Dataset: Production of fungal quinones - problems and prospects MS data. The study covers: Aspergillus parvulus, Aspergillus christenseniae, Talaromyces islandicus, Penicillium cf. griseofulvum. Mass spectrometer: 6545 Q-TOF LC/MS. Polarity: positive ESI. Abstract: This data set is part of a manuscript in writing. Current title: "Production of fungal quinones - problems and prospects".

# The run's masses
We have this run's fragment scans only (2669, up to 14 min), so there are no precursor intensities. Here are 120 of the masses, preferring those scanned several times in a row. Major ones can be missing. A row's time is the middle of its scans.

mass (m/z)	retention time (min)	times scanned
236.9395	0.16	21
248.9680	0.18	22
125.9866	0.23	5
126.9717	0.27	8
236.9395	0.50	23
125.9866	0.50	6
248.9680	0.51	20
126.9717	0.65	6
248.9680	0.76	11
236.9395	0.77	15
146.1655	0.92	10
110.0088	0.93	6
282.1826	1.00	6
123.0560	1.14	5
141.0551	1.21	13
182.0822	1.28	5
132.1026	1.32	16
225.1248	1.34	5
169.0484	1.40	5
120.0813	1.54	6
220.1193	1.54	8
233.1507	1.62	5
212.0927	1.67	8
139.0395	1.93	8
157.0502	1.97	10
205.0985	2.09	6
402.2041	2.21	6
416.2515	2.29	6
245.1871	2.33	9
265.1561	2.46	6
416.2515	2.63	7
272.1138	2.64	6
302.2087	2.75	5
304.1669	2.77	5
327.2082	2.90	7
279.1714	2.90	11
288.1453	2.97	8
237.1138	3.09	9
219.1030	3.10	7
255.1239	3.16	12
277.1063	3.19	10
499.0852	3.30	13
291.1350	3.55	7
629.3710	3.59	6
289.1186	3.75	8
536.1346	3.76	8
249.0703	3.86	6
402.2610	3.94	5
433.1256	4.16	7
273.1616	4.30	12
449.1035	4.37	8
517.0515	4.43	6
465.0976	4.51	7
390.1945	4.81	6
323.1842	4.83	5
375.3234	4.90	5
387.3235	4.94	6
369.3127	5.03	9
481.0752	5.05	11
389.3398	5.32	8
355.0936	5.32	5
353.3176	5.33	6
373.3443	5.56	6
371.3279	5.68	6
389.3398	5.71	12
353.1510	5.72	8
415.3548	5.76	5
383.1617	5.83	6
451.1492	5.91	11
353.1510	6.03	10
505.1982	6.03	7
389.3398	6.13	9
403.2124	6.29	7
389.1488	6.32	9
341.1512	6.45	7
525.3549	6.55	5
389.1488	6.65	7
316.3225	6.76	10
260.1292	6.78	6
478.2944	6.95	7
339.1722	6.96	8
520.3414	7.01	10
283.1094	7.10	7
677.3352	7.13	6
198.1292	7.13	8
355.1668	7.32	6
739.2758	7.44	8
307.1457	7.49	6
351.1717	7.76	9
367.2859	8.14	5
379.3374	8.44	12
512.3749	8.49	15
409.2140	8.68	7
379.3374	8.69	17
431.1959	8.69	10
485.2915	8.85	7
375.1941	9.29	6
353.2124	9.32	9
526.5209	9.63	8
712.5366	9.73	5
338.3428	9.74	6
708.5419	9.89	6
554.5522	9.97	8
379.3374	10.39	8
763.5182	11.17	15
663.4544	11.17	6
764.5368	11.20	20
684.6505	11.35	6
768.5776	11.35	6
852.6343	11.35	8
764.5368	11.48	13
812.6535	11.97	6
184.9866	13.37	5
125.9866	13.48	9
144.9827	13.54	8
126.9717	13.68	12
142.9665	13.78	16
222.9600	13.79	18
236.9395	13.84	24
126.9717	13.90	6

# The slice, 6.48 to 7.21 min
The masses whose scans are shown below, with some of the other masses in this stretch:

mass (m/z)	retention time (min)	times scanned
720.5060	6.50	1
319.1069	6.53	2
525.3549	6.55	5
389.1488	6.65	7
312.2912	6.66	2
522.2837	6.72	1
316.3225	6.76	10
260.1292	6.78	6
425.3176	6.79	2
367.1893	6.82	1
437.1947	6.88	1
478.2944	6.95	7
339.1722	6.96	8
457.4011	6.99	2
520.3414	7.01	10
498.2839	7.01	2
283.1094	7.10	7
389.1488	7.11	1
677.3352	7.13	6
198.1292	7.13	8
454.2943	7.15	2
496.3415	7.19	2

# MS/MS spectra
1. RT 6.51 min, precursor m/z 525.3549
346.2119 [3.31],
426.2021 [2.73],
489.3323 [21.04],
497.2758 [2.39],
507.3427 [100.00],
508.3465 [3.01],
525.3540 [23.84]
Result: Ion formula probably C28H49N2O7+. (p = 0.51).
Annotated peaks:
- 489.3323 C28H45N2O5+ (loss of 2 H2O)
- 507.3427 C28H47N2O6+ (loss of H2O)
- 525.3540 C28H49N2O7+ (precursor)

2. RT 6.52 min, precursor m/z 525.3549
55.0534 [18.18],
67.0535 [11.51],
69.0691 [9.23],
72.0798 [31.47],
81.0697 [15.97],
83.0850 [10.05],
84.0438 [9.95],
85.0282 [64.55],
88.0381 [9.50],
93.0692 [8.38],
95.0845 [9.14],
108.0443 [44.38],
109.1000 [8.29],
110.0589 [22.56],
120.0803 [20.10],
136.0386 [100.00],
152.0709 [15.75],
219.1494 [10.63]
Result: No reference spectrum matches. No formula scored well. Small ions: 152.0709 C8H10NO2+, 120.0803 C8H10N+, 93.0692 C7H9+, 88.0381 C3H6NO2+, 85.0282 C4H5O2+, 84.0438 C4H6NO+, 83.0850 C6H11+, 81.0697 C6H9+, 72.0798 C4H10N+, 69.0691 C5H9+, 67.0535 C5H7+, 55.0534 C4H7+.

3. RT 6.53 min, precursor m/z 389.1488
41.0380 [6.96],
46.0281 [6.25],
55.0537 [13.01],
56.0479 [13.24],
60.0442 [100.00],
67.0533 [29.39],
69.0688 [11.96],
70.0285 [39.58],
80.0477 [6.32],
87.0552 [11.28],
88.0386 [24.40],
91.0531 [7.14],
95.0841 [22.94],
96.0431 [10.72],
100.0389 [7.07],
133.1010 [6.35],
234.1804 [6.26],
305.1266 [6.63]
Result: C21H22N2NaO4+; most likely C21H22N2O4 as [M+Na]+. No structure assigned. Another ion of the same compound would help confirm this. (p = 0.88).
Annotated peaks:
- 41.0380 C3H5+
- 46.0281 CH4NO+
- 55.0537 C4H7+
- 60.0442 C2H6NO+
- 67.0533 C5H7+
- 69.0688 C5H9+
- 70.0285 C3H4NO+
- 80.0477 C3H7NNa+
- 87.0552 C3H7N2O+
- 88.0386 C3H6NO2+
- 91.0531 C7H7+
- 96.0431 C5H6NO+
- 100.0389 C4H6NO2+
- 133.1010 C10H13+

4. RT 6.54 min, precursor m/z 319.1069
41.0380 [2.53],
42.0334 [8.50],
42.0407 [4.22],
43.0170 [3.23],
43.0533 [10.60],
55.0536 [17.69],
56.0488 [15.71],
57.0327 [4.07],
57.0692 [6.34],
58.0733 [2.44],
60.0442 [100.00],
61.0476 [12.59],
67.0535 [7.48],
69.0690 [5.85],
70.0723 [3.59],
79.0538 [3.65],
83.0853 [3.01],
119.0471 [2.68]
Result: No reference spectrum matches. No formula scored well. Small ions: 69.0690 C5H9+, 67.0535 C5H7+, 60.0442 C2H6NO+, 57.0692 C4H9+, 56.0488 C3H6N+, 55.0536 C4H7+, 43.0533 C3H7+, 42.0334 C2H4N+.

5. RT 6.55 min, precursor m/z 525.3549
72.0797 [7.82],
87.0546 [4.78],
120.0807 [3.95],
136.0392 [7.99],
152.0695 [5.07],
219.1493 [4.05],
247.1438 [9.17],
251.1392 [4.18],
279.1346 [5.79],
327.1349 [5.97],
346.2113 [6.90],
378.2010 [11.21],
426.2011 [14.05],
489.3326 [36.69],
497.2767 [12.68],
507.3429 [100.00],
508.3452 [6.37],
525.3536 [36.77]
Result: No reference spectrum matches. Ranked ion formulas (unconfirmed): C28H49N2O7+ 0.59. If right, neutral C28H48N2O7, [M+H]+. Under C28H49N2O7+: assigned product ions: 507.3429 C28H47N2O6+, 489.3326 C28H45N2O5+, 279.1346 C14H19N2O4+, 251.1392 C13H19N2O3+, 247.1438 C14H19N2O2+, 219.1493 C13H19N2O+, 152.0695 C8H10NO2+, 136.0392 C7H6NO2+, 87.0546 C3H7N2O+, 72.0797 C4H10N+. Mass differences fit H2O to 507.3429.

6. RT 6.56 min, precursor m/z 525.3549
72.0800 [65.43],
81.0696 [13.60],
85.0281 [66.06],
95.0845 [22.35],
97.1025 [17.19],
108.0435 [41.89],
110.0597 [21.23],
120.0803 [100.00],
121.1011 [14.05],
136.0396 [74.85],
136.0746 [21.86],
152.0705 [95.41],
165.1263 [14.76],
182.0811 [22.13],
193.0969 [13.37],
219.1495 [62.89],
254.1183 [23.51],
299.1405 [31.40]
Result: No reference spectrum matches. No formula scored well. Small ions: 121.1011 C9H13+, 120.0803 C8H10N+, 85.0281 C4H5O2+, 81.0696 C6H9+, 72.0800 C4H10N+.

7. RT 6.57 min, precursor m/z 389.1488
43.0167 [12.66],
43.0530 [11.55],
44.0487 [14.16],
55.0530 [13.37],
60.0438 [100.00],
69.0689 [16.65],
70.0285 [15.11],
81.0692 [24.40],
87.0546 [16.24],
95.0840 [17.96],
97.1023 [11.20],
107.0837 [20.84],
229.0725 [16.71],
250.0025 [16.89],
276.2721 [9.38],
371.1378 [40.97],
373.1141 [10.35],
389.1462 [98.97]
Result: C21H22N2NaO4+; most likely C21H22N2O4 as [M+Na]+. No structure assigned. Another ion of the same compound would help confirm this. (p = 0.88).
Annotated peaks:
- 43.0167 C2H3O+
- 43.0530 C3H7+
- 44.0487 C2H6N+
- 55.0530 C4H7+
- 60.0438 C2H6NO+
- 69.0689 C5H9+
- 70.0285 C3H4NO+
- 81.0692 C6H9+
- 87.0546 C3H7N2O+
- 229.0725 C14H10N2Na+ (loss of C7H12O4)
- 371.1378 C21H20N2NaO3+ (loss of H2O)
- 373.1141 C20H18N2NaO4+ (loss of CH4)
- 389.1462 C21H22N2NaO4+ (precursor)

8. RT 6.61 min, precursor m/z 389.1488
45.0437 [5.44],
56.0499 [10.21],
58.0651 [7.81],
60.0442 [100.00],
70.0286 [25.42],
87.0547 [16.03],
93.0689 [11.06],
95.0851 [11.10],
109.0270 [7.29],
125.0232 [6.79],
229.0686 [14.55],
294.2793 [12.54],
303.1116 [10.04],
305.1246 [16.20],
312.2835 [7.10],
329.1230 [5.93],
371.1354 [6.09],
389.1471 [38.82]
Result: C21H22N2NaO4+; most likely C21H22N2O4 as [M+Na]+. No structure assigned. Another ion of the same compound would help confirm this. (p = 0.86).
Annotated peaks:
- 56.0499 C3H6N+
- 58.0651 C3H8N+
- 60.0442 C2H6NO+
- 70.0286 C3H4NO+
- 87.0547 C3H7N2O+
- 93.0689 C7H9+
- 95.0851 C7H11+
- 109.0270 C6H5O2+
- 125.0232 C6H5O3+
- 305.1246 C17H18N2NaO2+ (loss of C4H4O2)
- 329.1230 C19H18N2NaO2+ (loss of C2H4O2)
- 371.1354 C21H20N2NaO3+ (loss of H2O)
- 389.1471 C21H22N2NaO4+ (precursor)

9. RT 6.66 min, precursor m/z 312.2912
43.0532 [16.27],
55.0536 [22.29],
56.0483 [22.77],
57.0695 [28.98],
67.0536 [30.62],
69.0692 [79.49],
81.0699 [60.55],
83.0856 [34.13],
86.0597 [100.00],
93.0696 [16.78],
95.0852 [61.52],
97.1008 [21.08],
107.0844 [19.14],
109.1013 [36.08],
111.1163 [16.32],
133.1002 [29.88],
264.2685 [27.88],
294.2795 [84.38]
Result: A weak lead: SPB 19:2;O2, C19H37NO2, [M+H]+. (p = 0.87).
Annotated peaks:
- 43.0532 C3H7+
- 55.0536 C4H7+
- 56.0483 C3H6N+
- 57.0695 C4H9+
- 67.0536 C5H7+
- 69.0692 C5H9+
- 81.0699 C6H9+
- 83.0856 C6H11+
- 86.0597 C4H8NO+
- 93.0696 C7H9+
- 95.0852 C7H11+
- 97.1008 C7H13+
- 107.0844 C8H11+
- 109.1013 C8H13+
- 111.1163 C8H15+
- 133.1002 C10H13+
- 264.2685 C18H34N+ (loss of CH4O2)
- 294.2795 C19H36NO+ (loss of H2O)

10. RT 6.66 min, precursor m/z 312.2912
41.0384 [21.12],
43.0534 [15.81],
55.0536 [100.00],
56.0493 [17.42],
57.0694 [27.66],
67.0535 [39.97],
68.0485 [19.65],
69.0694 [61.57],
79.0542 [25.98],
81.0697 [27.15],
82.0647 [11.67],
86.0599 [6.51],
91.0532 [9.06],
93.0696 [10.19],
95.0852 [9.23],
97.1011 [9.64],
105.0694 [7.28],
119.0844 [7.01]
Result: Level 3: related to SPB 18:1;O2, with +C (+12.0000 Da). (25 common, 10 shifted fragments) That gives C19H37NO2 ([M+H]+). Treat the relationship as a lead only.
Annotated peaks:
- 41.0384 C3H5+
- 43.0534 C3H7+
- 55.0536 C4H7+
- 56.0493 C3H6N+
- 57.0694 C4H9+
- 67.0535 C5H7+
- 68.0485 C4H6N+
- 69.0694 C5H9+
- 79.0542 C6H7+
- 81.0697 C6H9+
- 82.0647 C5H8N+
- 86.0599 C4H8NO+
- 91.0532 C7H7+
- 93.0696 C7H9+
- 95.0852 C7H11+
- 97.1011 C7H13+
- 105.0694 C8H9+
- 119.0844 C9H11+

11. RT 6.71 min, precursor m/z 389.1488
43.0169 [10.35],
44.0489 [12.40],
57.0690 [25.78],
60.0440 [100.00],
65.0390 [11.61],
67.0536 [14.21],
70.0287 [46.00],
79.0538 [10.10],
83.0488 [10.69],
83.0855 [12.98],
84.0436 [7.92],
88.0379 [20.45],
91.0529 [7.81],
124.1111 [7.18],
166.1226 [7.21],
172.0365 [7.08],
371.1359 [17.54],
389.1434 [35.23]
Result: Ion formula probably C21H22N2NaO4+. Another ion of the same compound would help confirm this. (p = 0.75).
Annotated peaks:
- 43.0169 C2H3O+
- 44.0489 C2H6N+
- 57.0690 C4H9+
- 60.0440 C2H6NO+
- 65.0390 C5H5+
- 67.0536 C5H7+
- 70.0287 C3H4NO+
- 79.0538 C6H7+
- 83.0488 C5H7O+
- 83.0855 C6H11+
- 84.0436 C4H6NO+
- 124.1111 C8H14N+
- 166.1226 C10H16NO+
- 172.0365 C8H7NNaO2+
- 371.1359 C21H20N2NaO3+ (loss of H2O)
- 389.1434 C21H22N2NaO4+ (precursor)

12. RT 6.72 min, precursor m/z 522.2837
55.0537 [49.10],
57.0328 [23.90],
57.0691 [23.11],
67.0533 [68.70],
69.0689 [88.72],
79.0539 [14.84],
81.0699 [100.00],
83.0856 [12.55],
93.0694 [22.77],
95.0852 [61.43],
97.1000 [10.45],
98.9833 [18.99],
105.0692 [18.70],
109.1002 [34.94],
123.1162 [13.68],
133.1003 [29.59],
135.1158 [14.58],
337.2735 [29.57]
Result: The ion is C24H45NO9P+. (p = 0.98). Likely class: Glycerophospholipids.
Annotated peaks:
- 55.0537 C4H7+
- 57.0328 C3H5O+
- 57.0691 C4H9+
- 67.0533 C5H7+
- 69.0689 C5H9+
- 79.0539 C6H7+
- 81.0699 C6H9+
- 83.0856 C6H11+
- 93.0694 C7H9+
- 95.0852 C7H11+
- 97.1000 C7H13+
- 98.9833 H4O4P+
- 105.0692 C8H9+
- 109.1002 C8H13+
- 123.1162 C9H15+
- 133.1003 C10H13+
- 135.1158 C10H15+
- 337.2735 C21H37O3+ (loss of C3H8NO6P)

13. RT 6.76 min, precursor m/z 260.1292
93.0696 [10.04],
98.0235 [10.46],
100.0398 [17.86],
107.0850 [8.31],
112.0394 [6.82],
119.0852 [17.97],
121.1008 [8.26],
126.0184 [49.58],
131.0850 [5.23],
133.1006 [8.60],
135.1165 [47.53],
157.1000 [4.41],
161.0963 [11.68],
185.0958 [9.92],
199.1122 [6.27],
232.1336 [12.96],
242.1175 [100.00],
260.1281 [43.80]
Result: [M+H]+ of C15H17NO3, probably ravenic acid, CC=CC=CC=C(C)C=CC(O)=C1C(=O)CN=C1O. (p = 0.73).
Possible structures for C15H17NO3 [M+H]+ (probability):
- ravenic acid, CC=CC=CC=C(C)C=CC(O)=C1C(=O)CN=C1O (73%)
- not listed (27%)
Annotated peaks:
- 93.0696 C7H9+ (loss of C8H9NO3)
- 98.0235 C4H4NO2+ (loss of C11H14O)
- 100.0398 C4H6NO2+ (loss of C11H12O)
- 107.0850 C8H11+ (*C(C)=CC=CC=CC)
- 112.0394 C5H6NO2+ (loss of C10H12O)
- 119.0852 C9H11+ (loss of C6H7NO3)
- 121.1008 C9H13+ (loss of C6H5NO3)
- 126.0184 C5H4NO3+ (*C(O)=C1C(=O)CN=C1O)
- 131.0850 C10H11+ (loss of C5H7NO3)
- 133.1006 C10H13+ (*C=CC(C)=CC=CC=CC)
- 135.1165 C10H15+ (*C=CC(C)=CC=CC=CC)
- 157.1000 C12H13+ (loss of C3H5NO3)
- 161.0963 C11H13O+ (loss of C4H5NO2)
- 185.0958 C13H13O+ (loss of C2H5NO2)
- 199.1122 C14H15O+ (loss of CH3NO2)
- 232.1336 C14H18NO2+ (loss of CO)
- 242.1175 C15H16NO2+ (loss of H2O)
- 260.1281 C15H18NO3+ (precursor)

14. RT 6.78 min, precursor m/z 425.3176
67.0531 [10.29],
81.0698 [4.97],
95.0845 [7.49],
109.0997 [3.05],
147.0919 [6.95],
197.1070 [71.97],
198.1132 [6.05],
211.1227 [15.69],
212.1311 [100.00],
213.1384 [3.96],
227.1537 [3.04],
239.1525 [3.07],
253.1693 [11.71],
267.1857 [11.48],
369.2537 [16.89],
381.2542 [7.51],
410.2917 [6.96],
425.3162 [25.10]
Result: C27H41N2O2+; most likely C27H40N2O2 as [M+H]+. No structure assigned. (p = 0.77).
Annotated peaks:
- 67.0531 C5H7+
- 81.0698 C6H9+
- 95.0845 C7H11+
- 147.0919 C9H11N2+
- 197.1070 C13H13N2+
- 211.1227 C14H15N2+
- 212.1311 C14H16N2+•
- 253.1693 C17H21N2+ (loss of C10H20O2)
- 267.1857 C18H23N2+ (loss of C9H18O2)
- 369.2537 C23H33N2O2+ (loss of C4H8)
- 381.2542 C24H33N2O2+ (loss of C3H8)
- 425.3162 C27H41N2O2+ (precursor)

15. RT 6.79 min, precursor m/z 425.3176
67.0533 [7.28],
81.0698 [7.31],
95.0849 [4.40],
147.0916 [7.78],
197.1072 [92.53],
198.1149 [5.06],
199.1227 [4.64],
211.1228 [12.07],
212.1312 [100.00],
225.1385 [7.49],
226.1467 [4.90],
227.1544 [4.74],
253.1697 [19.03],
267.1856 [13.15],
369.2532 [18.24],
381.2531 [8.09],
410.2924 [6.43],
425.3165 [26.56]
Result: C27H41N2O2+; most likely C27H40N2O2 as [M+H]+. No structure assigned. (p = 0.77).
Annotated peaks:
- 67.0533 C5H7+
- 81.0698 C6H9+
- 95.0849 C7H11+
- 147.0916 C9H11N2+
- 197.1072 C13H13N2+
- 199.1227 C13H15N2+
- 211.1228 C14H15N2+
- 212.1312 C14H16N2+•
- 225.1385 C15H17N2+
- 227.1544 C15H19N2+ (loss of C12H22O2)
- 253.1697 C17H21N2+ (loss of C10H20O2)
- 267.1856 C18H23N2+ (loss of C9H18O2)
- 369.2532 C23H33N2O2+ (loss of C4H8)
- 381.2531 C24H33N2O2+ (loss of C3H8)
- 425.3165 C27H41N2O2+ (precursor)

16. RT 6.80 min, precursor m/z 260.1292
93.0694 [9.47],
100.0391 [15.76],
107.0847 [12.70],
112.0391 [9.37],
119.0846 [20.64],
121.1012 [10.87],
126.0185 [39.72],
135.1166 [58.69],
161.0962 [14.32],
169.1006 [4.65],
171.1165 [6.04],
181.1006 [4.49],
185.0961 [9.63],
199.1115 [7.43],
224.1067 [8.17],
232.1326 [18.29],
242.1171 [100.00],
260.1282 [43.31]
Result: [M+H]+ of C15H17NO3, probably ravenic acid, CC=CC=CC=C(C)C=CC(O)=C1C(=O)CN=C1O. (p = 0.72).
Possible structures for C15H17NO3 [M+H]+ (probability):
- ravenic acid, CC=CC=CC=C(C)C=CC(O)=C1C(=O)CN=C1O (72%)
- not listed (28%)
Annotated peaks:
- 93.0694 C7H9+ (loss of C8H9NO3)
- 100.0391 C4H6NO2+ (loss of C11H12O)
- 107.0847 C8H11+ (*C(C)=CC=CC=CC)
- 112.0391 C5H6NO2+ (loss of C10H12O)
- 119.0846 C9H11+ (loss of C6H7NO3)
- 121.1012 C9H13+ (loss of C6H5NO3)
- 126.0185 C5H4NO3+ (*C(O)=C1C(=O)CN=C1O)
- 135.1166 C10H15+ (*C=CC(C)=CC=CC=CC)
- 161.0962 C11H13O+ (loss of C4H5NO2)
- 169.1006 C13H13+ (loss of C2H5NO3)
- 171.1165 C13H15+ (loss of C2H3NO3)
- 181.1006 C14H13+ (loss of CH5NO3)
- 185.0961 C13H13O+ (loss of C2H5NO2)
- 199.1115 C14H15O+ (loss of CH3NO2)
- 224.1067 C15H14NO+ (loss of 2 H2O)
- 232.1326 C14H18NO2+ (loss of CO)
- 242.1171 C15H16NO2+ (loss of H2O)
- 260.1282 C15H18NO3+ (precursor)

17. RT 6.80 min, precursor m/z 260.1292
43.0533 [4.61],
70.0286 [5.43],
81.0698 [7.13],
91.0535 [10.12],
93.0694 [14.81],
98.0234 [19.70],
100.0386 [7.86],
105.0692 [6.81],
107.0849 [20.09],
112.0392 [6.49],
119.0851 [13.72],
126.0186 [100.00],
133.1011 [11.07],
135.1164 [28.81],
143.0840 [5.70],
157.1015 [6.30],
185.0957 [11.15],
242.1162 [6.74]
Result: The ion is C15H18NO3+. (p = 1.00).
Annotated peaks:
- 43.0533 C3H7+
- 70.0286 C3H4NO+ (loss of C12H14O2)
- 81.0698 C6H9+ (loss of C9H9NO3)
- 91.0535 C7H7+ (loss of C8H11NO3)
- 93.0694 C7H9+ (loss of C8H9NO3)
- 98.0234 C4H4NO2+ (loss of C11H14O)
- 100.0386 C4H6NO2+ (loss of C11H12O)
- 105.0692 C8H9+ (loss of C7H9NO3)
- 107.0849 C8H11+ (loss of C7H7NO3)
- 112.0392 C5H6NO2+ (loss of C10H12O)
- 119.0851 C9H11+ (loss of C6H7NO3)
- 126.0186 C5H4NO3+ (loss of C10H14)
- 133.1011 C10H13+ (loss of C5H5NO3)
- 135.1164 C10H15+ (loss of C5H3NO3)
- 157.1015 C12H13+ (loss of C3H5NO3)
- 185.0957 C13H13O+ (loss of C2H5NO2)
- 242.1162 C15H16NO2+ (loss of H2O)

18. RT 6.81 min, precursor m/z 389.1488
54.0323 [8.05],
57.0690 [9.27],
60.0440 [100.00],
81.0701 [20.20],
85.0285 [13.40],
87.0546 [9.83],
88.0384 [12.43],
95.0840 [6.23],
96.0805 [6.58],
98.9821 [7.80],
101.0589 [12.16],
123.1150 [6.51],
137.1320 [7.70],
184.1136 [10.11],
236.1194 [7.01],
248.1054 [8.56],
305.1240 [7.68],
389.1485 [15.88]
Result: C21H22N2NaO4+; most likely C21H22N2O4 as [M+Na]+. No structure assigned. Another ion of the same compound would help confirm this. (p = 0.90).
Annotated peaks:
- 54.0323 CH5NNa+
- 57.0690 C4H9+
- 60.0440 C2H6NO+
- 81.0701 C6H9+
- 85.0285 C4H5O2+
- 87.0546 C3H7N2O+
- 88.0384 C3H6NO2+
- 96.0805 C6H10N+
- 101.0589 C5H9O2+
- 137.1320 C10H17+
- 305.1240 C17H18N2NaO2+ (loss of C4H4O2)
- 389.1485 C21H22N2NaO4+ (precursor)

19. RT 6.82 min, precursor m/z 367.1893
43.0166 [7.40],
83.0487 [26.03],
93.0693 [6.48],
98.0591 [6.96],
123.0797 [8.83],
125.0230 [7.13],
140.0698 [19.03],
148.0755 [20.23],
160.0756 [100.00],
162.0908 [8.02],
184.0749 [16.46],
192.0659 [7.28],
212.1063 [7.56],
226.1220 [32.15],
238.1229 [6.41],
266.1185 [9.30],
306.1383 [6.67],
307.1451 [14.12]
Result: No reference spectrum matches. Ranked ion formulas (unconfirmed): C18H27N2O6+ 0.09. Small ions: 93.0693 C7H9+, 43.0166 C2H3O+.

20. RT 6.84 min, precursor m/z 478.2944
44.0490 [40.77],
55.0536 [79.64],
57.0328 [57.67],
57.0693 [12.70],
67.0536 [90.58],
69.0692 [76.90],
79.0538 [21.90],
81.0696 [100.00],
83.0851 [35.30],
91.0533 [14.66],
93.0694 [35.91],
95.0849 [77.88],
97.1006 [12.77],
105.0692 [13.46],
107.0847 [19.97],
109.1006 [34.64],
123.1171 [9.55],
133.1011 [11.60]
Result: C23H45NO7P+; most likely C23H44NO7P as [M+H]+. No structure assigned. (p = 0.89).
Annotated peaks:
- 44.0490 C2H6N+
- 55.0536 C4H7+
- 57.0328 C3H5O+
- 57.0693 C4H9+
- 67.0536 C5H7+
- 69.0692 C5H9+
- 79.0538 C6H7+
- 81.0696 C6H9+
- 83.0851 C6H11+
- 91.0533 C7H7+
- 93.0694 C7H9+
- 95.0849 C7H11+
- 97.1006 C7H13+
- 105.0692 C8H9+
- 107.0847 C8H11+
- 109.1006 C8H13+
- 123.1171 C9H15+
- 133.1011 C10H13+

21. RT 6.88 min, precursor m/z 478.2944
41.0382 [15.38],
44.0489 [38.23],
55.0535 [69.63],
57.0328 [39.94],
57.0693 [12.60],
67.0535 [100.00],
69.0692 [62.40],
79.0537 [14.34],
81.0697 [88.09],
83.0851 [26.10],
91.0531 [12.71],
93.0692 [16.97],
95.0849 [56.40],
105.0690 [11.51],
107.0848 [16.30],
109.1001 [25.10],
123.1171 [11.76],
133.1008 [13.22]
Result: C23H45NO7P+; most likely C23H44NO7P as [M+H]+. No structure assigned. (p = 0.89).
Annotated peaks:
- 41.0382 C3H5+
- 44.0489 C2H6N+
- 55.0535 C4H7+
- 57.0328 C3H5O+
- 57.0693 C4H9+
- 67.0535 C5H7+
- 69.0692 C5H9+
- 79.0537 C6H7+
- 81.0697 C6H9+
- 83.0851 C6H11+
- 91.0531 C7H7+
- 93.0692 C7H9+
- 95.0849 C7H11+
- 105.0690 C8H9+
- 107.0848 C8H11+
- 109.1001 C8H13+
- 123.1171 C9H15+
- 133.1008 C10H13+

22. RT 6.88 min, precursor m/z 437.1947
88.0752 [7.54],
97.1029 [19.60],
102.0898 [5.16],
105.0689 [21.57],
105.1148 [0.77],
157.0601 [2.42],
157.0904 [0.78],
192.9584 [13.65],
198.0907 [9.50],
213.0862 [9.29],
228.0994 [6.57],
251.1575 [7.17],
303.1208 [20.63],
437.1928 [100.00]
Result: Ion formula probably C24H30NaO6+. This scan alone may not settle the call.

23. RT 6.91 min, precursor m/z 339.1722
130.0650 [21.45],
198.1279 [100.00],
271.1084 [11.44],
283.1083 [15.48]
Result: [M+H]+ of C20H22N2O3, probably CC(=O)C1=C(O)C(Cc2c[nH]c3cccc(CC=C(C)C)c23)N=C1O. (p = 0.72).
Possible structures for C20H22N2O3 [M+H]+ (probability):
- CC(=O)C1=C(O)C(Cc2c[nH]c3cccc(CC=C(C)C)c23)N=C1O (72%)
- not listed (28%)
Annotated peaks:
- 130.0650 C9H8N+ indolylmethyl (quinolinium)
- 198.1279 C14H16N+ (*Cc1c[nH]c2cccc(CC=C(C)C)c12)
- 271.1084 C15H15N2O3+ (*c1cccc2[nH]cc(CC3N=C(O)C(C(C)=O)=C3O)c12)
- 283.1083 C16H15N2O3+ (*Cc1cccc2[nH]cc(CC3N=C(O)C(C(C)=O)=C3O)c12)

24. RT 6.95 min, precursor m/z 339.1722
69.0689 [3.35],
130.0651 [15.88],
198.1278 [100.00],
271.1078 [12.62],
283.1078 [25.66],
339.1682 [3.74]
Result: [M+H]+ of C20H22N2O3, probably CC(=O)C1=C(O)C(Cc2c[nH]c3cccc(CC=C(C)C)c23)N=C1O. (p = 0.72). Likely class: Indoles and derivatives.
Possible structures for C20H22N2O3 [M+H]+ (probability):
- CC(=O)C1=C(O)C(Cc2c[nH]c3cccc(CC=C(C)C)c23)N=C1O (72%)
- not listed (28%)
Annotated peaks:
- 130.0651 C9H8N+ indolylmethyl (quinolinium)
- 198.1278 C14H16N+ (*Cc1c[nH]c2cccc(CC=C(C)C)c12)
- 271.1078 C15H15N2O3+ (*c1cccc2[nH]cc(CC3N=C(O)C(C(C)=O)=C3O)c12)
- 283.1078 C16H15N2O3+ (*Cc1cccc2[nH]cc(CC3N=C(O)C(C(C)=O)=C3O)c12)
- 339.1682 C20H23N2O3+ (precursor)

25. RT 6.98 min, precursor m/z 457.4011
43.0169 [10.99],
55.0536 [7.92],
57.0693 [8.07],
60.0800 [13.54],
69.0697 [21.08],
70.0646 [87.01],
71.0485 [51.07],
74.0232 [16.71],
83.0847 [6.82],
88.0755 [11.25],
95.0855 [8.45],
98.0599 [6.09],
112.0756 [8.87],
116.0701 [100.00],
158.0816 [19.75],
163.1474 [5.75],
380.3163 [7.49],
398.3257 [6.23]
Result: Ion formula probably C26H53N2O4+. (p = 0.56).
Annotated peaks:
- 43.0169 C2H3O+
- 55.0536 C4H7+
- 57.0693 C4H9+
- 60.0800 C3H10N+
- 69.0697 C5H9+
- 70.0646 C4H8N+
- 71.0485 C4H7O+
- 74.0232 C2H4NO2+
- 83.0847 C6H11+
- 88.0755 C4H10NO+
- 95.0855 C7H11+
- 98.0599 C5H8NO+
- 112.0756 C6H10NO+
- 116.0701 C5H10NO2+
- 158.0816 C7H12NO3+
- 163.1474 C12H19+
- 380.3163 C23H42NO3+
- 398.3257 C23H44NO4+ (loss of C3H9N)

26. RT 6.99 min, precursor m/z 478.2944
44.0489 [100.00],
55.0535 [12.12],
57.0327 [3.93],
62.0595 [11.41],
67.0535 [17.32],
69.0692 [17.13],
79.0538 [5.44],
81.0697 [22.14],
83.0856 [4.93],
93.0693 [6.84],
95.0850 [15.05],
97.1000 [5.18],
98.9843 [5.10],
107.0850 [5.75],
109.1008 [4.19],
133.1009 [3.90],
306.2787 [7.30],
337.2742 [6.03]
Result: C23H45NO7P+; most likely C23H44NO7P as [M+H]+. No structure assigned. (p = 0.98). Likely class: Glycerophospholipids.
Annotated peaks:
- 44.0489 C2H6N+
- 55.0535 C4H7+
- 62.0595 C2H8NO+
- 67.0535 C5H7+
- 69.0692 C5H9+
- 79.0538 C6H7+
- 81.0697 C6H9+
- 83.0856 C6H11+
- 93.0693 C7H9+
- 95.0850 C7H11+
- 97.1000 C7H13+
- 98.9843 H4O4P+
- 107.0850 C8H11+
- 109.1008 C8H13+
- 306.2787 C20H36NO+ (loss of C3H9O6P)
- 337.2742 C21H37O3+ (loss of C2H8NO4P)

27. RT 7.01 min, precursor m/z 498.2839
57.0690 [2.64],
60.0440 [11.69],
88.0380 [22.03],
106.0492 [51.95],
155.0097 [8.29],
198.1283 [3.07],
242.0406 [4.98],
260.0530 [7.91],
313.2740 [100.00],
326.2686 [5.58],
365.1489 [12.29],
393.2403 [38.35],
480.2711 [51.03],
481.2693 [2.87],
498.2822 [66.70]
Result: A weak lead: LPS 16:0, C22H44NO9P, [M+H]+. This scan alone may not settle the call. (p = 0.53).
Annotated peaks:
- 60.0440 C2H6NO+
- 88.0380 C3H6NO2+
- 106.0492 C3H8NO3+
- 155.0097 C3H8O5P+
- 242.0406 C6H13NO7P+
- 313.2740 C19H37O3+ (loss of C3H8NO6P)
- 326.2686 C19H36NO3+ (loss of C3H9O6P)
- 393.2403 C19H38O6P+ (loss of C3H7NO3)
- 480.2711 C22H43NO8P+ (loss of H2O)
- 498.2822 C22H45NO9P+ (precursor)

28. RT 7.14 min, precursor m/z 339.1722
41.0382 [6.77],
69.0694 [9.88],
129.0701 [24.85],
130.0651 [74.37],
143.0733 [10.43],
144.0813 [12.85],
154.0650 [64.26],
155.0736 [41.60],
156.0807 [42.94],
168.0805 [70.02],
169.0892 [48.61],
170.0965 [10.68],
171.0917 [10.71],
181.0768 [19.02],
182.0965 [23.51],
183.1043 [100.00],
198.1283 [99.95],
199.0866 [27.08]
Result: C20H23N2O3+; most likely C20H22N2O3 as [M+H]+. No structure assigned. (p = 0.99).
Annotated peaks:
- 41.0382 C3H5+
- 69.0694 C5H9+
- 129.0701 C10H9+
- 130.0651 C9H8N+
- 143.0733 C10H9N+•
- 144.0813 C10H10N+ (loss of C10H13NO3)
- 154.0650 C11H8N+ (loss of C9H15NO3)
- 155.0736 C11H9N+•
- 156.0807 C11H10N+ (loss of C9H13NO3)
- 168.0805 C12H10N+ (loss of C8H13NO3)
- 169.0892 C12H11N+•
- 170.0965 C12H12N+ (loss of C8H11NO3)
- 181.0768 C12H9N2+ (loss of C8H14O3)
- 182.0965 C13H12N+ (loss of C7H11NO3)
- 183.1043 C13H13N+•
- 198.1283 C14H16N+ (loss of C6H7NO3)
- 199.0866 C12H11N2O+ (loss of C8H12O2)

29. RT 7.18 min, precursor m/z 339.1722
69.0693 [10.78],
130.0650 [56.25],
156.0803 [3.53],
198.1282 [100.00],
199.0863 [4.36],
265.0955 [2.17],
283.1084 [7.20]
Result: The ion is C20H23N2O3+. (p = 0.99).
Annotated peaks:
- 69.0693 C5H9+
- 130.0650 C9H8N+
- 198.1282 C14H16N+ (loss of C6H7NO3)
- 199.0863 C12H11N2O+ (loss of C8H12O2)
- 283.1084 C16H15N2O3+ (loss of C4H8)

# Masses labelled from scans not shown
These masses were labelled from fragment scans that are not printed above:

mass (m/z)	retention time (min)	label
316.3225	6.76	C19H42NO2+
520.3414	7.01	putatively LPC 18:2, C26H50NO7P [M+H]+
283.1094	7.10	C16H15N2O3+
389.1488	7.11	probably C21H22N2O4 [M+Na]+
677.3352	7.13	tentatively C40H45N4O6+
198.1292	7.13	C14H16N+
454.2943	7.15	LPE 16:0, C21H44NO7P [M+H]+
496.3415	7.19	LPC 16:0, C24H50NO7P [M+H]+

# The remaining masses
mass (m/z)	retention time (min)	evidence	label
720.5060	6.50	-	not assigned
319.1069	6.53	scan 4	not assigned
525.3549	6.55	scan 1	tentatively C28H49N2O7+
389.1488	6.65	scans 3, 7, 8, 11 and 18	probably C21H22N2O4 [M+Na]+
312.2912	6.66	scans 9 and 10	tentatively SPB 19:2;O2, C19H37NO2 [M+H]+
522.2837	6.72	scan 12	C24H45NO9P+
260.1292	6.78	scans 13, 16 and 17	likely ravenic acid, C15H17NO3 [M+H]+
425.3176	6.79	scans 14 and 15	probably C27H40N2O2 [M+H]+
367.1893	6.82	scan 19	not assigned
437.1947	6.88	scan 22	tentatively C24H30NaO6+
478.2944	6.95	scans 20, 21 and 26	probably C23H44NO7P [M+H]+
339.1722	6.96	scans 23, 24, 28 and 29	likely CC(=O)C1=C(O)C(Cc2c[nH]c3cccc(CC=C(C)C)c23)N=C1O, C20H22N2O3 [M+H]+
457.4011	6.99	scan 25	tentatively C26H53N2O4+
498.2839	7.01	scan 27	tentatively LPS 16:0, C22H44NO9P [M+H]+